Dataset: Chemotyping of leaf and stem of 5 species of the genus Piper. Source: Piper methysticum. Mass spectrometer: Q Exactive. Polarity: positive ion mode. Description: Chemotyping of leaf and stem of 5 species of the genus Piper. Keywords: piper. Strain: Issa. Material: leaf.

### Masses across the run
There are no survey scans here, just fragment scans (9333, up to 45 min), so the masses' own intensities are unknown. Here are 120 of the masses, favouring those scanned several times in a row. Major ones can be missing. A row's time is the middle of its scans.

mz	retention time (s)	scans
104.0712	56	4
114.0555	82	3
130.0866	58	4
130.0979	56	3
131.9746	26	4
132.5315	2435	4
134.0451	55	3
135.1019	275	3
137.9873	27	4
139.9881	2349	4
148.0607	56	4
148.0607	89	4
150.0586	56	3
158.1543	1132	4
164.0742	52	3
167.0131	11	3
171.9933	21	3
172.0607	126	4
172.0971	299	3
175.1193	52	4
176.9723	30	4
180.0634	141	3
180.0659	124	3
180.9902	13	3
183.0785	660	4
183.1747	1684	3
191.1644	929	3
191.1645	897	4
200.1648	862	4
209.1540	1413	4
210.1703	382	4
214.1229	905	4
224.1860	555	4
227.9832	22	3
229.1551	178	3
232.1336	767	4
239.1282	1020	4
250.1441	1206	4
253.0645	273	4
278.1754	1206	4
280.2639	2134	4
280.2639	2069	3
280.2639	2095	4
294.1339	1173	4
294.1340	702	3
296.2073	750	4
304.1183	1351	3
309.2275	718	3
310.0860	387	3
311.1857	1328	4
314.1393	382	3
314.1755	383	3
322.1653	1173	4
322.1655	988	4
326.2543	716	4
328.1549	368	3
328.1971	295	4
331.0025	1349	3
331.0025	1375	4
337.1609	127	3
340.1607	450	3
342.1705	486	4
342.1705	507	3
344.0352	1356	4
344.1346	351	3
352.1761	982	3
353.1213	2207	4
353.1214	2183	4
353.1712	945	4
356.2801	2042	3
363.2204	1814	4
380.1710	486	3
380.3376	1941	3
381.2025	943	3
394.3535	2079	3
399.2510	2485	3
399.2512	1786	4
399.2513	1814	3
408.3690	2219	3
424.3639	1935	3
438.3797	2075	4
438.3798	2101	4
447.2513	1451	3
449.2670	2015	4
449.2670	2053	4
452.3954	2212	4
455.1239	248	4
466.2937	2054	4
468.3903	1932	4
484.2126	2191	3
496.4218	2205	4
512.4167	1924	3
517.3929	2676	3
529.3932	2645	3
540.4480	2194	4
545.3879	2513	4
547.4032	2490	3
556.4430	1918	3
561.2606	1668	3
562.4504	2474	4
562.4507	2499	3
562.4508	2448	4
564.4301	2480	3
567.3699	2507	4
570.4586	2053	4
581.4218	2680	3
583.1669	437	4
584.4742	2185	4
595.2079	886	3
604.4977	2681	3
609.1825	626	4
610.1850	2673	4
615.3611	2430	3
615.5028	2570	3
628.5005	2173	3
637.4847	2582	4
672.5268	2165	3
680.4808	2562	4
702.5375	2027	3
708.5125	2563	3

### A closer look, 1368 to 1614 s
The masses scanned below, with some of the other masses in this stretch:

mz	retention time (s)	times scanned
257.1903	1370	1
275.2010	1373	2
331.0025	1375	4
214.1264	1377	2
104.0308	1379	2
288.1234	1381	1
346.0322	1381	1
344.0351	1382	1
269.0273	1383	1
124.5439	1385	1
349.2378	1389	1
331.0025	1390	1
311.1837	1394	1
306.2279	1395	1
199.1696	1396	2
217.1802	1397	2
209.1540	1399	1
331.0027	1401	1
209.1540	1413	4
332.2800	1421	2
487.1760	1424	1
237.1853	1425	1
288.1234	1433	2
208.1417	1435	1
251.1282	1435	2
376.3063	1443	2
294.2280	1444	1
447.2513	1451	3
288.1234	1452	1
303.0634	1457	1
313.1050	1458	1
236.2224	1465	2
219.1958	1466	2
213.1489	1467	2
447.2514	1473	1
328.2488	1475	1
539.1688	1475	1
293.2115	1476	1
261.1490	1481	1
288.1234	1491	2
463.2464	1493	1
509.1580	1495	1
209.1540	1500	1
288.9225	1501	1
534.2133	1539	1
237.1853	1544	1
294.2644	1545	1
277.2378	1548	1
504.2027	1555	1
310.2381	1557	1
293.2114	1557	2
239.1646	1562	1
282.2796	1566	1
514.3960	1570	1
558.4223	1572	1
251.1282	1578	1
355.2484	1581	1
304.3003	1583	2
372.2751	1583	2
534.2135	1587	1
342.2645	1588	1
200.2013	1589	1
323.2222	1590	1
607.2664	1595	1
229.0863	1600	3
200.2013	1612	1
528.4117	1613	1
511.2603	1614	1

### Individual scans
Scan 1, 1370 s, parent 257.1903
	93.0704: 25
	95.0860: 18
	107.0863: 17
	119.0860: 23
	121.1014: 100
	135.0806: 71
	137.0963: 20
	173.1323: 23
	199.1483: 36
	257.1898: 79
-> Ion formula C18H25O+; adduct and structure open. (p = 1.00). Likely class: Prenol lipids.
Fragment ions: m/z 257.1898 C18H25O+ precursor; m/z 199.1483 C15H19+ loss of C3H6O; m/z 173.1323 C13H17+ loss of C5H8O; m/z 137.0963 C9H13O+; m/z 135.0806 C9H11O+; m/z 121.1014 C9H13+; m/z 119.0860 C9H11+; m/z 107.0863 C8H11+; m/z 95.0860 C7H11+; m/z 93.0704 C7H9+

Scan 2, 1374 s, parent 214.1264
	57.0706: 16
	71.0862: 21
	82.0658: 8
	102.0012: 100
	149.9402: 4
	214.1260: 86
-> C11H19NOS, seen as [M+H]+; assigned to Octhilinone, CCCCCCCCn1sccc1=O. (p = 0.96).
Fragment ions: m/z 214.1260 C11H20NOS+ precursor; m/z 102.0012 C3H4NOS+; m/z 82.0658 C5H8N+; m/z 71.0862 C5H11+ (*CCCCC); m/z 57.0706 C4H9+ (*CCCC)
Possible structures for C11H19NOS [M+H]+ (probability): Octhilinone, CCCCCCCCn1sccc1=O 0.96; other 0.04

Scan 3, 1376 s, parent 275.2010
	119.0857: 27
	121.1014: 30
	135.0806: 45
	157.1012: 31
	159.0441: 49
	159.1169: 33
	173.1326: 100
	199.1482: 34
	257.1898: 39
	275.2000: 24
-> Ion formula C18H27O2+; adduct and structure open. (p = 1.00).
Fragment ions: m/z 275.2000 C18H27O2+ precursor; m/z 257.1898 C18H25O+ loss of H2O; m/z 199.1482 C15H19+ loss of C3H8O2; m/z 173.1326 C13H17+; m/z 159.1169 C12H15+; m/z 157.1012 C12H13+; m/z 135.0806 C9H11O+; m/z 121.1014 C9H13+; m/z 119.0857 C9H11+

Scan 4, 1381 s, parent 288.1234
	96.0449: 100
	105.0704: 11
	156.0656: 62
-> Likely Pipermethystine, CC(=O)OC1C=CC(=O)N(C(=O)CCc2ccccc2)C1 (C16H17NO4, [M+H]+). (p = 0.79). Likely class: Pyridines and derivatives.
Fragment ions: m/z 156.0656 C7H10NO3+ (*N1CC(OC(C)=O)C=CC1=O); m/z 105.0704 C8H9+ (*CCc1ccccc1); m/z 96.0449 C5H6NO+
Possible structures for C16H17NO4 [M+H]+ (probability): Pipermethystine, CC(=O)OC1C=CC(=O)N(C(=O)CCc2ccccc2)C1 0.79; other 0.21

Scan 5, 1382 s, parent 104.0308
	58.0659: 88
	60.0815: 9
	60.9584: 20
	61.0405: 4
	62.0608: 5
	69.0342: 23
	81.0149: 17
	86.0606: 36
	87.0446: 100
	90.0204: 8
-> Not annotated.

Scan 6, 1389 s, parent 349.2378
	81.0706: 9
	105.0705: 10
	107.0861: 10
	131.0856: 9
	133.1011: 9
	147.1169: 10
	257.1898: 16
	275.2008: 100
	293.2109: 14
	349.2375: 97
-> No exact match. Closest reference: FA 18:2;O3 ([M+H-2H2O]+ 293.2111), shifted by +56.0262 (+C3H4O). Ion formula C21H33O4+. The formula is firmer than the structure.
Fragment ions: m/z 349.2375 C21H33O4+ precursor; m/z 293.2109 C18H29O3+ loss of C3H4O; m/z 275.2008 C18H27O2+ loss of C3H6O2; m/z 257.1898 C18H25O+ loss of C3H8O3; m/z 147.1169 C11H15+; m/z 133.1011 C10H13+; m/z 131.0856 C10H11+; m/z 107.0861 C8H11+; m/z 105.0705 C8H9+; m/z 81.0706 C6H9+

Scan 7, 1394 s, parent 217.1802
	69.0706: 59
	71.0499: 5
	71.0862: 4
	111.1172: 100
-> Likely formula C12H24O3 ([M+H]+, ion C12H25O3+). (p = 0.96).
Fragment ions: m/z 111.1172 C8H15+; m/z 71.0862 C5H11+; m/z 71.0499 C4H7O+; m/z 69.0706 C5H9+
Possible structures for C12H24O3 [M+H]+ (probability): CC(C)C(=O)OCC(C)(C)C(O)C(C)C 0.15; 3-hydroxy-2,4,4-trimethylpentyl 2-methylpropanoate, CC(C)C(=O)OCC(C)C(O)C(C)(C)C 0.04; other 0.81

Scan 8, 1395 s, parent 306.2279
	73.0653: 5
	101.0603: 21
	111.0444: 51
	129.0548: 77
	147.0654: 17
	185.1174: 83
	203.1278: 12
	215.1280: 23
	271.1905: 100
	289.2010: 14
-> Likely formula C15H28O5 ([M+NH4]+, ion C15H32NO5+). (p = 0.99). Likely class: Fatty Acyls.
Fragment ions: m/z 289.2010 C15H29O5+ loss of NH3; m/z 271.1905 C15H27O4+ loss of H2O + NH3; m/z 203.1278 C10H19O4+; m/z 147.0654 C6H11O4+; m/z 129.0548 C6H9O3+; m/z 111.0444 C6H7O2+; m/z 101.0603 C5H9O2+; m/z 73.0653 C4H9O+
Possible structures for C15H28O5 [M+NH4]+ (probability): 1-O-butyl 6-O-(3-hydroxy-2,2-dimethylpropyl) hexanedioate, CCCCOC(=O)CCCCC(=O)OCC(C)(C)CO 0.41; other 0.59

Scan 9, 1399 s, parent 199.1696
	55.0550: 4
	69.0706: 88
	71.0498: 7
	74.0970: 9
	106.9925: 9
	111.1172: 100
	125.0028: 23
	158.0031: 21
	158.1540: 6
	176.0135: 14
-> Ion formula C12H23O2+; adduct and structure open. (p = 1.00).
Fragment ions: m/z 111.1172 C8H15+ loss of C4H8O2; m/z 71.0498 C4H7O+; m/z 69.0706 C5H9+; m/z 55.0550 C4H7+
Possible structures for C12H24O3 [M+H-H2O]+ (probability): CC(C)C(=O)OCC(C)(C)C(O)C(C)C 0.14; other 0.86

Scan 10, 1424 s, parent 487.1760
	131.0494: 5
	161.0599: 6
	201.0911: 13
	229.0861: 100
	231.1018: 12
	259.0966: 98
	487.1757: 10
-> Ion formula C29H27O7+; adduct and structure open. (p = 0.98).
Fragment ions: m/z 487.1757 C29H27O7+ precursor; m/z 259.0966 C15H15O4+; m/z 231.1018 C14H15O3+; m/z 229.0861 C14H13O3+; m/z 201.0911 C13H13O2+; m/z 161.0599 C10H9O2+; m/z 131.0494 C9H7O+

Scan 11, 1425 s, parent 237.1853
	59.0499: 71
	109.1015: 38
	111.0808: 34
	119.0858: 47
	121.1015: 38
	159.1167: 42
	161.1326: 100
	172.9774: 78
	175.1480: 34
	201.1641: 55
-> Likely formula C15H24O2 ([M+H]+, ion C15H25O2+). (p = 0.82).
Fragment ions: m/z 201.1641 C15H21+ loss of 2 H2O; m/z 175.1480 C13H19+ loss of C2H6O2; m/z 161.1326 C12H17+ loss of C3H8O2; m/z 159.1167 C12H15+; m/z 121.1015 C9H13+; m/z 119.0858 C9H11+; m/z 111.0808 C7H11O+; m/z 109.1015 C8H13+; m/z 59.0499 C3H7O+

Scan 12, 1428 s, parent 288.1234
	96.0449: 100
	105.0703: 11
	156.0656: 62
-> Likely Pipermethystine, CC(=O)OC1C=CC(=O)N(C(=O)CCc2ccccc2)C1 (C16H17NO4, [M+H]+). (p = 0.79). Likely class: Pyridines and derivatives.
Fragment ions: m/z 156.0656 C7H10NO3+ (*N1CC(OC(C)=O)C=CC1=O); m/z 105.0703 C8H9+ (*CCc1ccccc1); m/z 96.0449 C5H6NO+
Possible structures for C16H17NO4 [M+H]+ (probability): Pipermethystine, CC(=O)OC1C=CC(=O)N(C(=O)CCc2ccccc2)C1 0.79; other 0.21

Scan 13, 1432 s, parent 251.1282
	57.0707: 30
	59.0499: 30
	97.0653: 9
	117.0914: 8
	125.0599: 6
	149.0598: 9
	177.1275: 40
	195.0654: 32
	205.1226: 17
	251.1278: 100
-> Likely formula C14H18O4 ([M+H]+, ion C14H19O4+). (p = 0.98).
Fragment ions: m/z 251.1278 C14H19O4+ precursor; m/z 205.1226 C13H17O2+ loss of CH2O2; m/z 195.0654 C10H11O4+ loss of C4H8; m/z 177.1275 C12H17O+ loss of C2H2O3; m/z 149.0598 C9H9O2+; m/z 125.0599 C7H9O2+; m/z 117.0914 C6H13O2+; m/z 97.0653 C6H9O+; m/z 59.0499 C3H7O+; m/z 57.0707 C4H9+
Possible structures for C14H18O4 [M+H]+ (probability): 3,6-ditert-butylfuro[3,2-b]furan-2,5-dione, CC(C)(C)C1=C2OC(=O)C(C(C)(C)C)=C2OC1=O 0.23; 1,4-ditert-butylfuro[3,4-c]furan-3,6-dione, CC(C)(C)C1=C2C(=O)OC(C(C)(C)C)=C2C(=O)O1 0.09; other 0.68

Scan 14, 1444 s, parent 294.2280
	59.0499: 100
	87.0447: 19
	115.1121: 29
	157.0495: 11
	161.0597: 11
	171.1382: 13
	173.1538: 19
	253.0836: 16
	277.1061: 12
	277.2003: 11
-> Likely formula C14H28O5 ([M+NH4]+, ion C14H32NO5+). (p = 0.93).
Fragment ions: m/z 173.1538 C10H21O2+; m/z 115.1121 C7H15O+; m/z 87.0447 C4H7O2+; m/z 59.0499 C3H7O+

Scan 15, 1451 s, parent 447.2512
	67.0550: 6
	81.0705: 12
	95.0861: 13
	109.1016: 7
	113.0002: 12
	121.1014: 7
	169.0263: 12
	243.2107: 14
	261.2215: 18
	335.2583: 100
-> Likely formula C22H39O7P ([M+H]+, ion C22H40O7P+). (p = 0.91). Likely class: Glycerophospholipids.
Fragment ions: m/z 335.2583 C21H35O3+; m/z 261.2215 C18H29O+; m/z 243.2107 C18H27+; m/z 169.0263 C4H10O5P+; m/z 121.1014 C9H13+; m/z 113.0002 CH6O4P+; m/z 109.1016 C8H13+; m/z 95.0861 C7H11+; m/z 81.0705 C6H9+; m/z 67.0550 C5H7+
Possible structures for C22H39O7P [M+H]+ (probability): CCC=CCC=CCC=CCCCCCCCC(=O)OCC(O)COP(=O)(O)OC (in silico) 0.14; CCC=CCC=CCC=CCCCCCCCC(=O)OC(CO)COP(=O)(O)OC (in silico) 0.04; other 0.82

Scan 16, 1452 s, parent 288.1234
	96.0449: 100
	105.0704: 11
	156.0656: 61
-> Likely Pipermethystine, CC(=O)OC1C=CC(=O)N(C(=O)CCc2ccccc2)C1 (C16H17NO4, [M+H]+). (p = 0.79). Likely class: Pyridines and derivatives.
Fragment ions: m/z 156.0656 C7H10NO3+ (*N1CC(OC(C)=O)C=CC1=O); m/z 105.0704 C8H9+ (*CCc1ccccc1); m/z 96.0449 C5H6NO+
Possible structures for C16H17NO4 [M+H]+ (probability): Pipermethystine, CC(=O)OC1C=CC(=O)N(C(=O)CCc2ccccc2)C1 0.79; other 0.21

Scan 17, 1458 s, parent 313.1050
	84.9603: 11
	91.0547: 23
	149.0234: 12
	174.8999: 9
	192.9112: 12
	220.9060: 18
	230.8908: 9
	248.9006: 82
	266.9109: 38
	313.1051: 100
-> Ion formula C16H18NaO5+; adduct and structure open. Another ion of the same compound would help confirm this. Much of the strong signal is not assigned to this ion.

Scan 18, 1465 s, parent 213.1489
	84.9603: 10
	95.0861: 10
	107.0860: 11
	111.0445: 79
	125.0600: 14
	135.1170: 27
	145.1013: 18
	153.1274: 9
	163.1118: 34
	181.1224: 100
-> Ion formula C12H21O3+; adduct and structure open. (p = 1.00).
Fragment ions: m/z 181.1224 C11H17O2+ loss of CH4O; m/z 163.1118 C11H15O+; m/z 153.1274 C10H17O+ loss of C2H4O2; m/z 145.1013 C11H13+; m/z 135.1170 C10H15+ loss of C2H6O3; m/z 125.0600 C7H9O2+ loss of C5H12O; m/z 111.0445 C6H7O2+; m/z 107.0860 C8H11+; m/z 95.0861 C7H11+

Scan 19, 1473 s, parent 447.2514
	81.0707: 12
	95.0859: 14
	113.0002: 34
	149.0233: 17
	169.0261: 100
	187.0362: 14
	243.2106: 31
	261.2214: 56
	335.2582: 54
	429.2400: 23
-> Likely formula C22H39O7P ([M+H]+, ion C22H40O7P+). (p = 0.90).
Fragment ions: m/z 429.2400 C22H38O6P+ loss of H2O; m/z 335.2582 C21H35O3+; m/z 261.2214 C18H29O+; m/z 243.2106 C18H27+; m/z 187.0362 C4H12O6P+; m/z 169.0261 C4H10O5P+; m/z 149.0233 C8H5O3+; m/z 113.0002 CH6O4P+; m/z 95.0859 C7H11+; m/z 81.0707 C6H9+
Possible structures for C22H39O7P [M+H]+ (probability): CCC=CCC=CCC=CCCCCCCCC(=O)OCC(O)COP(=O)(O)OC (in silico) 0.14; CCC=CCC=CCC=CCCCCCCCC(=O)OC(CO)COP(=O)(O)OC (in silico) 0.04; other 0.82

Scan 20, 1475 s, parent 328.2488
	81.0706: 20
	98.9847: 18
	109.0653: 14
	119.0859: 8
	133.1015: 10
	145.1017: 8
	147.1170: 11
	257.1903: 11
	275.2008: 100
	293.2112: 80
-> Likely formula C18H30O4 ([M+NH4]+, ion C18H34NO4+). (p = 0.94).
Fragment ions: m/z 293.2112 C18H29O3+ loss of H2O + NH3; m/z 275.2008 C18H27O2+ loss of 2 H2O + NH3; m/z 257.1903 C18H25O+; m/z 147.1170 C11H15+; m/z 145.1017 C11H13+; m/z 133.1015 C10H13+; m/z 119.0859 C9H11+; m/z 109.0653 C7H9O+; m/z 81.0706 C6H9+

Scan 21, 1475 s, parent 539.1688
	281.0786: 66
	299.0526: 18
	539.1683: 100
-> Best ion formula, uncertain: C30H28NaO8+. (p = 0.76).
Fragment ions: m/z 539.1683 C30H28NaO8+ precursor; m/z 299.0526 C14H12NaO6+; m/z 281.0786 C15H14NaO4+

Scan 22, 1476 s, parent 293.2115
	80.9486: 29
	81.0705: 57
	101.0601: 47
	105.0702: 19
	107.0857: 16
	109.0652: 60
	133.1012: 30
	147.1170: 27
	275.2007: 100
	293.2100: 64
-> Comes out with scan 20, and together they fit one molecule, C18H30O4, as [M+NH4]+ there and [M+H-H2O]+ here. The ion is then C18H29O3+.
Fragment ions: m/z 293.2100 C18H29O3+ precursor; m/z 275.2007 C18H27O2+ loss of H2O; m/z 147.1170 C11H15+; m/z 133.1012 C10H13+; m/z 109.0652 C7H9O+; m/z 107.0857 C8H11+; m/z 105.0702 C8H9+; m/z 101.0601 C5H9O2+; m/z 81.0705 C6H9+

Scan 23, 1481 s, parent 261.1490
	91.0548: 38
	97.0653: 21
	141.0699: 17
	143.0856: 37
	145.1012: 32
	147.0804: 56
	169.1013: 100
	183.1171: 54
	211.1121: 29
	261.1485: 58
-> Ion formula C16H21O3+; adduct and structure open. (p = 1.00).
Fragment ions: m/z 261.1485 C16H21O3+ precursor; m/z 211.1121 C15H15O+; m/z 183.1171 C14H15+ loss of C2H6O3; m/z 169.1013 C13H13+ loss of C3H8O3; m/z 147.0804 C10H11O+; m/z 145.1012 C11H13+; m/z 143.0856 C11H11+; m/z 141.0699 C11H9+; m/z 97.0653 C6H9O+; m/z 91.0548 C7H7+

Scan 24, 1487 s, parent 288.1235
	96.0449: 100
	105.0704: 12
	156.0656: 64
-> Likely Pipermethystine, CC(=O)OC1C=CC(=O)N(C(=O)CCc2ccccc2)C1 (C16H17NO4, [M+H]+). (p = 0.79). Likely class: Pyridines and derivatives.
Fragment ions: m/z 156.0656 C7H10NO3+ (*N1CC(OC(C)=O)C=CC1=O); m/z 105.0704 C8H9+ (*CCc1ccccc1); m/z 96.0449 C5H6NO+
Possible structures for C16H17NO4 [M+H]+ (probability): Pipermethystine, CC(=O)OC1C=CC(=O)N(C(=O)CCc2ccccc2)C1 0.79; other 0.21

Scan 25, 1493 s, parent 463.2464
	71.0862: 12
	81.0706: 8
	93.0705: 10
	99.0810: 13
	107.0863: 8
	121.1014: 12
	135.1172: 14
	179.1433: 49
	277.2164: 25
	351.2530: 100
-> Fragments with one fitting formula: 135.1172 C10H15+, 121.1014 C9H13+, 99.0810 C6H11O+.

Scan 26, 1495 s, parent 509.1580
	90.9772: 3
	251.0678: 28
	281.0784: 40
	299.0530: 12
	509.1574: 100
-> Ranked ion formulas (unconfirmed): C29H26NaO7+, score 0.62. The first would be C29H26O7 as [M+Na]+. If C29H26NaO7+: assigned ions: 299.0530 C14H12NaO6+, 281.0784 C15H14NaO4+, 251.0678 C14H12NaO3+.

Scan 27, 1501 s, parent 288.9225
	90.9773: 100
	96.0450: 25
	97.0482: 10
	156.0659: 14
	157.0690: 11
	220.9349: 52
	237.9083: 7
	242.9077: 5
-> No annotation.

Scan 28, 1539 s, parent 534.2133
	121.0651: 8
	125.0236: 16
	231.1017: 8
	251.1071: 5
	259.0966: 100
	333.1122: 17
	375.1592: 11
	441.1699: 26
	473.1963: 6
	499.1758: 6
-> Ion formula C30H32NO8+; adduct and structure open. (p = 0.99).
Fragment ions: m/z 499.1758 C30H27O7+ loss of H2O + NH3; m/z 473.1963 C29H29O6+ loss of CH3NO2; m/z 441.1699 C28H25O5+ loss of C2H7NO3; m/z 375.1592 C24H23O4+; m/z 333.1122 C21H17O4+; m/z 259.0966 C15H15O4+; m/z 251.1071 C17H15O2+; m/z 231.1017 C14H15O3+; m/z 125.0236 C6H5O3+; m/z 121.0651 C8H9O+

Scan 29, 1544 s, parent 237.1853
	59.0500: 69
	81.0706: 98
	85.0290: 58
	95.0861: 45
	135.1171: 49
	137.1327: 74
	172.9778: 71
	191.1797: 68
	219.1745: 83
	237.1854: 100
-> Likely formula C15H24O2 ([M+H]+, ion C15H25O2+). (p = 0.93).
Fragment ions: m/z 237.1854 C15H25O2+ precursor; m/z 219.1745 C15H23O+ loss of H2O; m/z 191.1797 C14H23+ loss of CH2O2; m/z 137.1327 C10H17+; m/z 135.1171 C10H15+; m/z 95.0861 C7H11+; m/z 85.0290 C4H5O2+; m/z 81.0706 C6H9+; m/z 59.0500 C3H7O+
Possible structures for C15H24O2 [M+H]+ (probability): 6-ethenyl-4-hydroxy-6,10-dimethylundeca-3,9-dien-2-one, C=CC(C)(CCC=C(C)C)CC(O)=CC(C)=O 0.06; CC(C)=CCCC(C)C12C=CC(C)(CC1)OO2 0.04; other 0.90

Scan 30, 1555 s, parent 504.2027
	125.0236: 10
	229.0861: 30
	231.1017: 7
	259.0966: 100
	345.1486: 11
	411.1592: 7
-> Likely formula C29H26O7 ([M+NH4]+, ion C29H30NO7+). (p = 0.99).
Fragment ions: m/z 411.1592 C27H23O4+ loss of C2H7NO3; m/z 345.1486 C23H21O3+; m/z 259.0966 C15H15O4+; m/z 231.1017 C14H15O3+; m/z 229.0861 C14H13O3+; m/z 125.0236 C6H5O3+
Possible structures for C29H26O7 [M+NH4]+ (probability): COC1=CC(=O)OC2(C=Cc3ccc(OC)cc3)C1C(c1ccccc1)C2c1cc(OC)cc(=O)o1 (in silico) 0.11; COc1ccc(C2C(c3cc(OC)cc(=O)o3)C(c3ccccc3)C2c2cc(OC)cc(=O)o2)cc1 (in silico) 0.07; other 0.82

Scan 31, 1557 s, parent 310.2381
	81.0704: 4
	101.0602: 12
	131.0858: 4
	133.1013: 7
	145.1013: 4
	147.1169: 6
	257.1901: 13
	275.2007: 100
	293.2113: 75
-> Likely formula C18H28O3 ([M+NH4]+, ion C18H32NO3+). (p = 0.85).
Fragment ions: m/z 293.2113 C18H29O3+ loss of NH3; m/z 275.2007 C18H27O2+ loss of H2O + NH3; m/z 257.1901 C18H25O+ loss of 2 H2O + NH3; m/z 147.1169 C11H15+; m/z 145.1013 C11H13+; m/z 133.1013 C10H13+; m/z 131.0858 C10H11+; m/z 101.0602 C5H9O2+; m/z 81.0704 C6H9+
Possible structures for C18H28O3 [M+NH4]+ (probability): FA 18:4+1O, CCC=CCC1C(=O)C=CC1CCCCCCCC(=O)O 0.12; other 0.88

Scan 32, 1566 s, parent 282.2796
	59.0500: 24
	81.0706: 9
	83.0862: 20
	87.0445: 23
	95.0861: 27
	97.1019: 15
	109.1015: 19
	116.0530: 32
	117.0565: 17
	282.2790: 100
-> Best ion formula, uncertain: C18H36NO+.

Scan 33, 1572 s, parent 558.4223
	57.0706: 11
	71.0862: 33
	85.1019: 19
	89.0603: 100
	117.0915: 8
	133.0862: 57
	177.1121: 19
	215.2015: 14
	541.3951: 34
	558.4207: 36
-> [M+NH4]+ of C27H56O10; best candidate, uncertain: CCCCCCCCCOCCOCCOCCOCCOCCOCCOCCOCCOCCO. (p = 0.53). Likely class: Organooxygen compounds.
Fragment ions: m/z 558.4207 C27H60NO10+ precursor; m/z 541.3951 C27H57O10+ loss of NH3; m/z 215.2015 C13H27O2+; m/z 177.1121 C8H17O4+; m/z 133.0862 C6H13O3+; m/z 117.0915 C6H13O2+; m/z 89.0603 C4H9O2+; m/z 85.1019 C6H13+; m/z 71.0862 C5H11+; m/z 57.0706 C4H9+
Possible structures for C27H56O10 [M+NH4]+ (probability): CCCCCCCCCOCCOCCOCCOCCOCCOCCOCCOCCOCCO 0.53; other 0.47

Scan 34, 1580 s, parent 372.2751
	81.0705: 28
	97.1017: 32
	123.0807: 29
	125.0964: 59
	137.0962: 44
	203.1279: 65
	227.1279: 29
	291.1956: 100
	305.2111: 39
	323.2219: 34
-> Likely formula C20H34O5 ([M+NH4]+, ion C20H38NO5+). (p = 0.97).
Fragment ions: m/z 323.2219 C19H31O4+; m/z 305.2111 C19H29O3+; m/z 291.1956 C18H27O3+; m/z 227.1279 C12H19O4+; m/z 203.1279 C10H19O4+; m/z 137.0962 C9H13O+; m/z 125.0964 C8H13O+; m/z 123.0807 C8H11O+; m/z 97.1017 C7H13+; m/z 81.0705 C6H9+

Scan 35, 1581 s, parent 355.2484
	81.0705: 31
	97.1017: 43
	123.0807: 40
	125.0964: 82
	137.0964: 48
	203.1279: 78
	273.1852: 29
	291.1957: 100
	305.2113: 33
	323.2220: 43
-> Comes out with scan 34, and together they fit one molecule, C20H34O5, as [M+NH4]+ there and [M+H]+ here. The ion is then C20H35O5+.
Fragment ions: m/z 323.2220 C19H31O4+ loss of CH4O; m/z 305.2113 C19H29O3+; m/z 291.1957 C18H27O3+; m/z 273.1852 C18H25O2+; m/z 203.1279 C10H19O4+; m/z 137.0964 C9H13O+; m/z 125.0964 C8H13O+; m/z 123.0807 C8H11O+; m/z 97.1017 C7H13+; m/z 81.0705 C6H9+

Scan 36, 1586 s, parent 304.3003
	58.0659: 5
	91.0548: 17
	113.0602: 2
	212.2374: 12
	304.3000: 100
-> Benzododecinium, CCCCCCCCCCCC[N+](C)(C)Cc1ccccc1 or a close isomer (C21H38N, [M]+). (p = 0.97). Likely class: Benzene and substituted derivatives.
Fragment ions: m/z 304.3000 C21H38N+ precursor; m/z 212.2374 C14H30N+ loss of C7H8; m/z 91.0548 C7H7+; m/z 58.0659 C3H8N+

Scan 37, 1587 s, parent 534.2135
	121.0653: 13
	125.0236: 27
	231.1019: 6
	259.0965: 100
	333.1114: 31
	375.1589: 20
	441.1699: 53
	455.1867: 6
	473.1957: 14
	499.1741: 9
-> Ion formula C30H32NO8+; adduct and structure open. (p = 0.99).
Fragment ions: m/z 473.1957 C29H29O6+ loss of CH3NO2; m/z 455.1867 C29H27O5+ loss of CH5NO3; m/z 441.1699 C28H25O5+ loss of C2H7NO3; m/z 375.1589 C24H23O4+; m/z 259.0965 C15H15O4+; m/z 231.1019 C14H15O3+; m/z 125.0236 C6H5O3+; m/z 121.0653 C8H9O+

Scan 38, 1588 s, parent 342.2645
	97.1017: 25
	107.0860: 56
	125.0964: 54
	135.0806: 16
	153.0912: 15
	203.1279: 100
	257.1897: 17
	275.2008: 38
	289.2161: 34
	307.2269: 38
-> Ion formula C19H36NO4+; adduct and structure open. (p = 0.98).
Fragment ions: m/z 307.2269 C19H31O3+ loss of H2O + NH3; m/z 289.2161 C19H29O2+ loss of 2 H2O + NH3; m/z 275.2008 C18H27O2+; m/z 257.1897 C18H25O+; m/z 203.1279 C10H19O4+; m/z 153.0912 C9H13O2+; m/z 135.0806 C9H11O+; m/z 125.0964 C8H13O+; m/z 107.0860 C8H11+; m/z 97.1017 C7H13+

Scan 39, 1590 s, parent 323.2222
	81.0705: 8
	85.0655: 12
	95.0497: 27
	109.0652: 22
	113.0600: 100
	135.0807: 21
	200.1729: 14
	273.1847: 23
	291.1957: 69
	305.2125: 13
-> Ion formula C19H31O4+; adduct and structure open. (p = 0.99).
Fragment ions: m/z 305.2125 C19H29O3+ loss of H2O; m/z 291.1957 C18H27O3+ loss of CH4O; m/z 273.1847 C18H25O2+; m/z 135.0807 C9H11O+; m/z 113.0600 C6H9O2+; m/z 109.0652 C7H9O+; m/z 95.0497 C6H7O+; m/z 85.0655 C5H9O+; m/z 81.0705 C6H9+

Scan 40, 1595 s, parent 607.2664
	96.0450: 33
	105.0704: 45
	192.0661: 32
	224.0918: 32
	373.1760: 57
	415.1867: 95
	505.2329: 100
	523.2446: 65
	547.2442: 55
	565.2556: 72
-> Ranked ion formulas (unconfirmed): C33H39N2O9+, score 0.20. Neutral losses: C2H2O to 565.2556, C2H4O2 to 547.2442. Fragments with one fitting formula: 105.0704 C8H9+.

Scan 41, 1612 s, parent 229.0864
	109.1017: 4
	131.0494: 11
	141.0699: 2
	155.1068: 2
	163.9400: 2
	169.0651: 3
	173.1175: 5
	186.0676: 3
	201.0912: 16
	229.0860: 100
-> [M+H]+ of C14H12O3; best candidate, uncertain: Desmethoxyyangonin, COc1cc(C=Cc2ccccc2)oc(=O)c1. (p = 0.53). Likely class: Kavalactones.
Fragment ions: m/z 229.0860 C14H13O3+ precursor; m/z 201.0912 C13H13O2+ loss of CO; m/z 186.0676 C12H10O2+•; m/z 169.0651 C12H9O+ loss of C2H4O2; m/z 141.0699 C11H9+ loss of C3H4O3; m/z 131.0494 C9H7O+ loss of C5H6O2
Possible structures for C14H12O3 [M+H]+ (probability): Desmethoxyyangonin, COc1cc(C=Cc2ccccc2)oc(=O)c1 0.53; other 0.47

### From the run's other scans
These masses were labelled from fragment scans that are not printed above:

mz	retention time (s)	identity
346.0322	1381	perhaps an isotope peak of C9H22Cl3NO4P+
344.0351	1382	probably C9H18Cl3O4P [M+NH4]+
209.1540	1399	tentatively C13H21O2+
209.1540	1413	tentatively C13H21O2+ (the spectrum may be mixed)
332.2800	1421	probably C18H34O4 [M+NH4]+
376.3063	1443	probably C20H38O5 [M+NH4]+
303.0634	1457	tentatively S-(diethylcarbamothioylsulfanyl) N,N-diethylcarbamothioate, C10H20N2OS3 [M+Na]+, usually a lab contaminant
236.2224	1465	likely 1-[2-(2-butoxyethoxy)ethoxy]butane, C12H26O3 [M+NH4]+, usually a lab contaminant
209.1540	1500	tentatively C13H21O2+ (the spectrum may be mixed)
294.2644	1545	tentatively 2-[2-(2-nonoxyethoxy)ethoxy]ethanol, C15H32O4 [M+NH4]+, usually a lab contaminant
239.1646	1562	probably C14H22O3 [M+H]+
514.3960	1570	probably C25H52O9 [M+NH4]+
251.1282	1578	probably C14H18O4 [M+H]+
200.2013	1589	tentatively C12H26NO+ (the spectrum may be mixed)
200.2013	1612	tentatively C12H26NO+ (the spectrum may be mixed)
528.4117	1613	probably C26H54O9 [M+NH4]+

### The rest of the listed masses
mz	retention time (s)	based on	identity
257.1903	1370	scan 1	C18H25O+
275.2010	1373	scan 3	C18H27O2+
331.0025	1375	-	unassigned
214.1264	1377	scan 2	Octhilinone, C11H19NOS [M+H]+, usually a lab contaminant
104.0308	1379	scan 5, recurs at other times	unassigned (perhaps background, or a peak's tail)
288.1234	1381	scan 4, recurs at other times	likely Pipermethystine, C16H17NO4 [M+H]+ (perhaps background, or a peak's tail)
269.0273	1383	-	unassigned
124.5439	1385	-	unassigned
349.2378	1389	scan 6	C21H33O4+
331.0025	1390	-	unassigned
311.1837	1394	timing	probably [M+Na]+ of the molecule that gives 306.2279 (C15H28O5)
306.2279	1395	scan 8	probably C15H28O5 [M+NH4]+
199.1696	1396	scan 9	C12H23O2+
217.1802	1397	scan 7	probably C12H24O3 [M+H]+
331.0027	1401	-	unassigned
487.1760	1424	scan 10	C29H27O7+
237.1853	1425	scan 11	probably C15H24O2 [M+H]+
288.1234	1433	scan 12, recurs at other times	likely Pipermethystine, C16H17NO4 [M+H]+ (perhaps background, or a peak's tail)
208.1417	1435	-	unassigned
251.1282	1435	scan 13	probably C14H18O4 [M+H]+
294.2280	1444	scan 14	probably C14H28O5 [M+NH4]+
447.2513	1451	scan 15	probably C22H39O7P [M+H]+
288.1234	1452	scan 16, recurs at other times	likely Pipermethystine, C16H17NO4 [M+H]+ (perhaps background, or a peak's tail)
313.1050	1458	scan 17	probably C16H18NaO5+ (the spectrum may be mixed)
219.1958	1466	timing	probably [M+H]+ of the molecule that gives 236.2224 (likely 1-[2-(2-butoxyethoxy)ethoxy]butane), usually a lab contaminant
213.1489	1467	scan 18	C12H21O3+
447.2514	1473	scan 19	probably C22H39O7P [M+H]+
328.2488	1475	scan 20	probably C18H30O4 [M+NH4]+
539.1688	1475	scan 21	tentatively C30H28NaO8+
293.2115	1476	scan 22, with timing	probably [M+H-H2O]+ of the molecule that gives 328.2488 (C18H30O4)
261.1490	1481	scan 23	C16H21O3+
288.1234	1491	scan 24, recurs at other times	likely Pipermethystine, C16H17NO4 [M+H]+ (perhaps background, or a peak's tail)
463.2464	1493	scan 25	unassigned
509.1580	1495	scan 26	unassigned
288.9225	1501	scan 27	unassigned
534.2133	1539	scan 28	C30H32NO8+
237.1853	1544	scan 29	probably C15H24O2 [M+H]+
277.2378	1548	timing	probably [M+H]+ of the molecule that gives 294.2644 (tentatively 2-[2-(2-nonoxyethoxy)ethoxy]ethanol), usually a lab contaminant
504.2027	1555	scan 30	probably C29H26O7 [M+NH4]+
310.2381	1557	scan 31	probably C18H28O3 [M+NH4]+
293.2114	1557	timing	probably [M+H]+ of the molecule that gives 310.2381 (C18H28O3)
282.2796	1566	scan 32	tentatively C18H36NO+
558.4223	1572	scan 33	tentatively CCCCCCCCCOCCOCCOCCOCCOCCOCCOCCOCCOCCO, C27H56O10 [M+NH4]+, usually a lab contaminant
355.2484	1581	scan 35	probably C20H34O5 [M+H]+
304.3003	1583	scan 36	Benzododecinium or an isomer, C21H38N [M]+, usually a lab contaminant
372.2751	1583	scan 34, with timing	probably [M+NH4]+ of the molecule that gives 355.2484 (C20H34O5)
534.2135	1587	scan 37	C30H32NO8+
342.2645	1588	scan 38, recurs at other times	C19H36NO4+ (perhaps background, or a peak's tail)
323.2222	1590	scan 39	C19H31O4+
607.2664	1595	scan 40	unassigned
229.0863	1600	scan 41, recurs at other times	tentatively Desmethoxyyangonin, C14H12O3 [M+H]+ (perhaps background, or a peak's tail)
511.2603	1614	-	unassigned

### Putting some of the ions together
- At 1395 s, 2 masses probably come from one molecule, C15H28O5: 306.2279 [M+NH4]+ and 311.1837 [M+Na]+.
- At 1465 s, 2 masses probably come from one molecule, likely 1-[2-(2-butoxyethoxy)ethoxy]butane (C12H26O3), usually a lab contaminant: 236.2224 [M+NH4]+ and 219.1958 [M+H]+.
- At 1475 s, 2 masses probably come from one molecule, C18H30O4: 328.2488 [M+NH4]+ and 293.2115 [M+H-H2O]+.
- At 1545 s, 2 masses probably come from one molecule, tentatively 2-[2-(2-nonoxyethoxy)ethoxy]ethanol (C15H32O4), usually a lab contaminant: 294.2644 [M+NH4]+ and 277.2378 [M+H]+.
- At 1557 s, 2 masses probably come from one molecule, C18H28O3: 310.2381 [M+NH4]+ and 293.2114 [M+H]+.
- At 1581 s, 2 masses probably come from one molecule, C20H34O5: 355.2484 [M+H]+ and 372.2751 [M+NH4]+.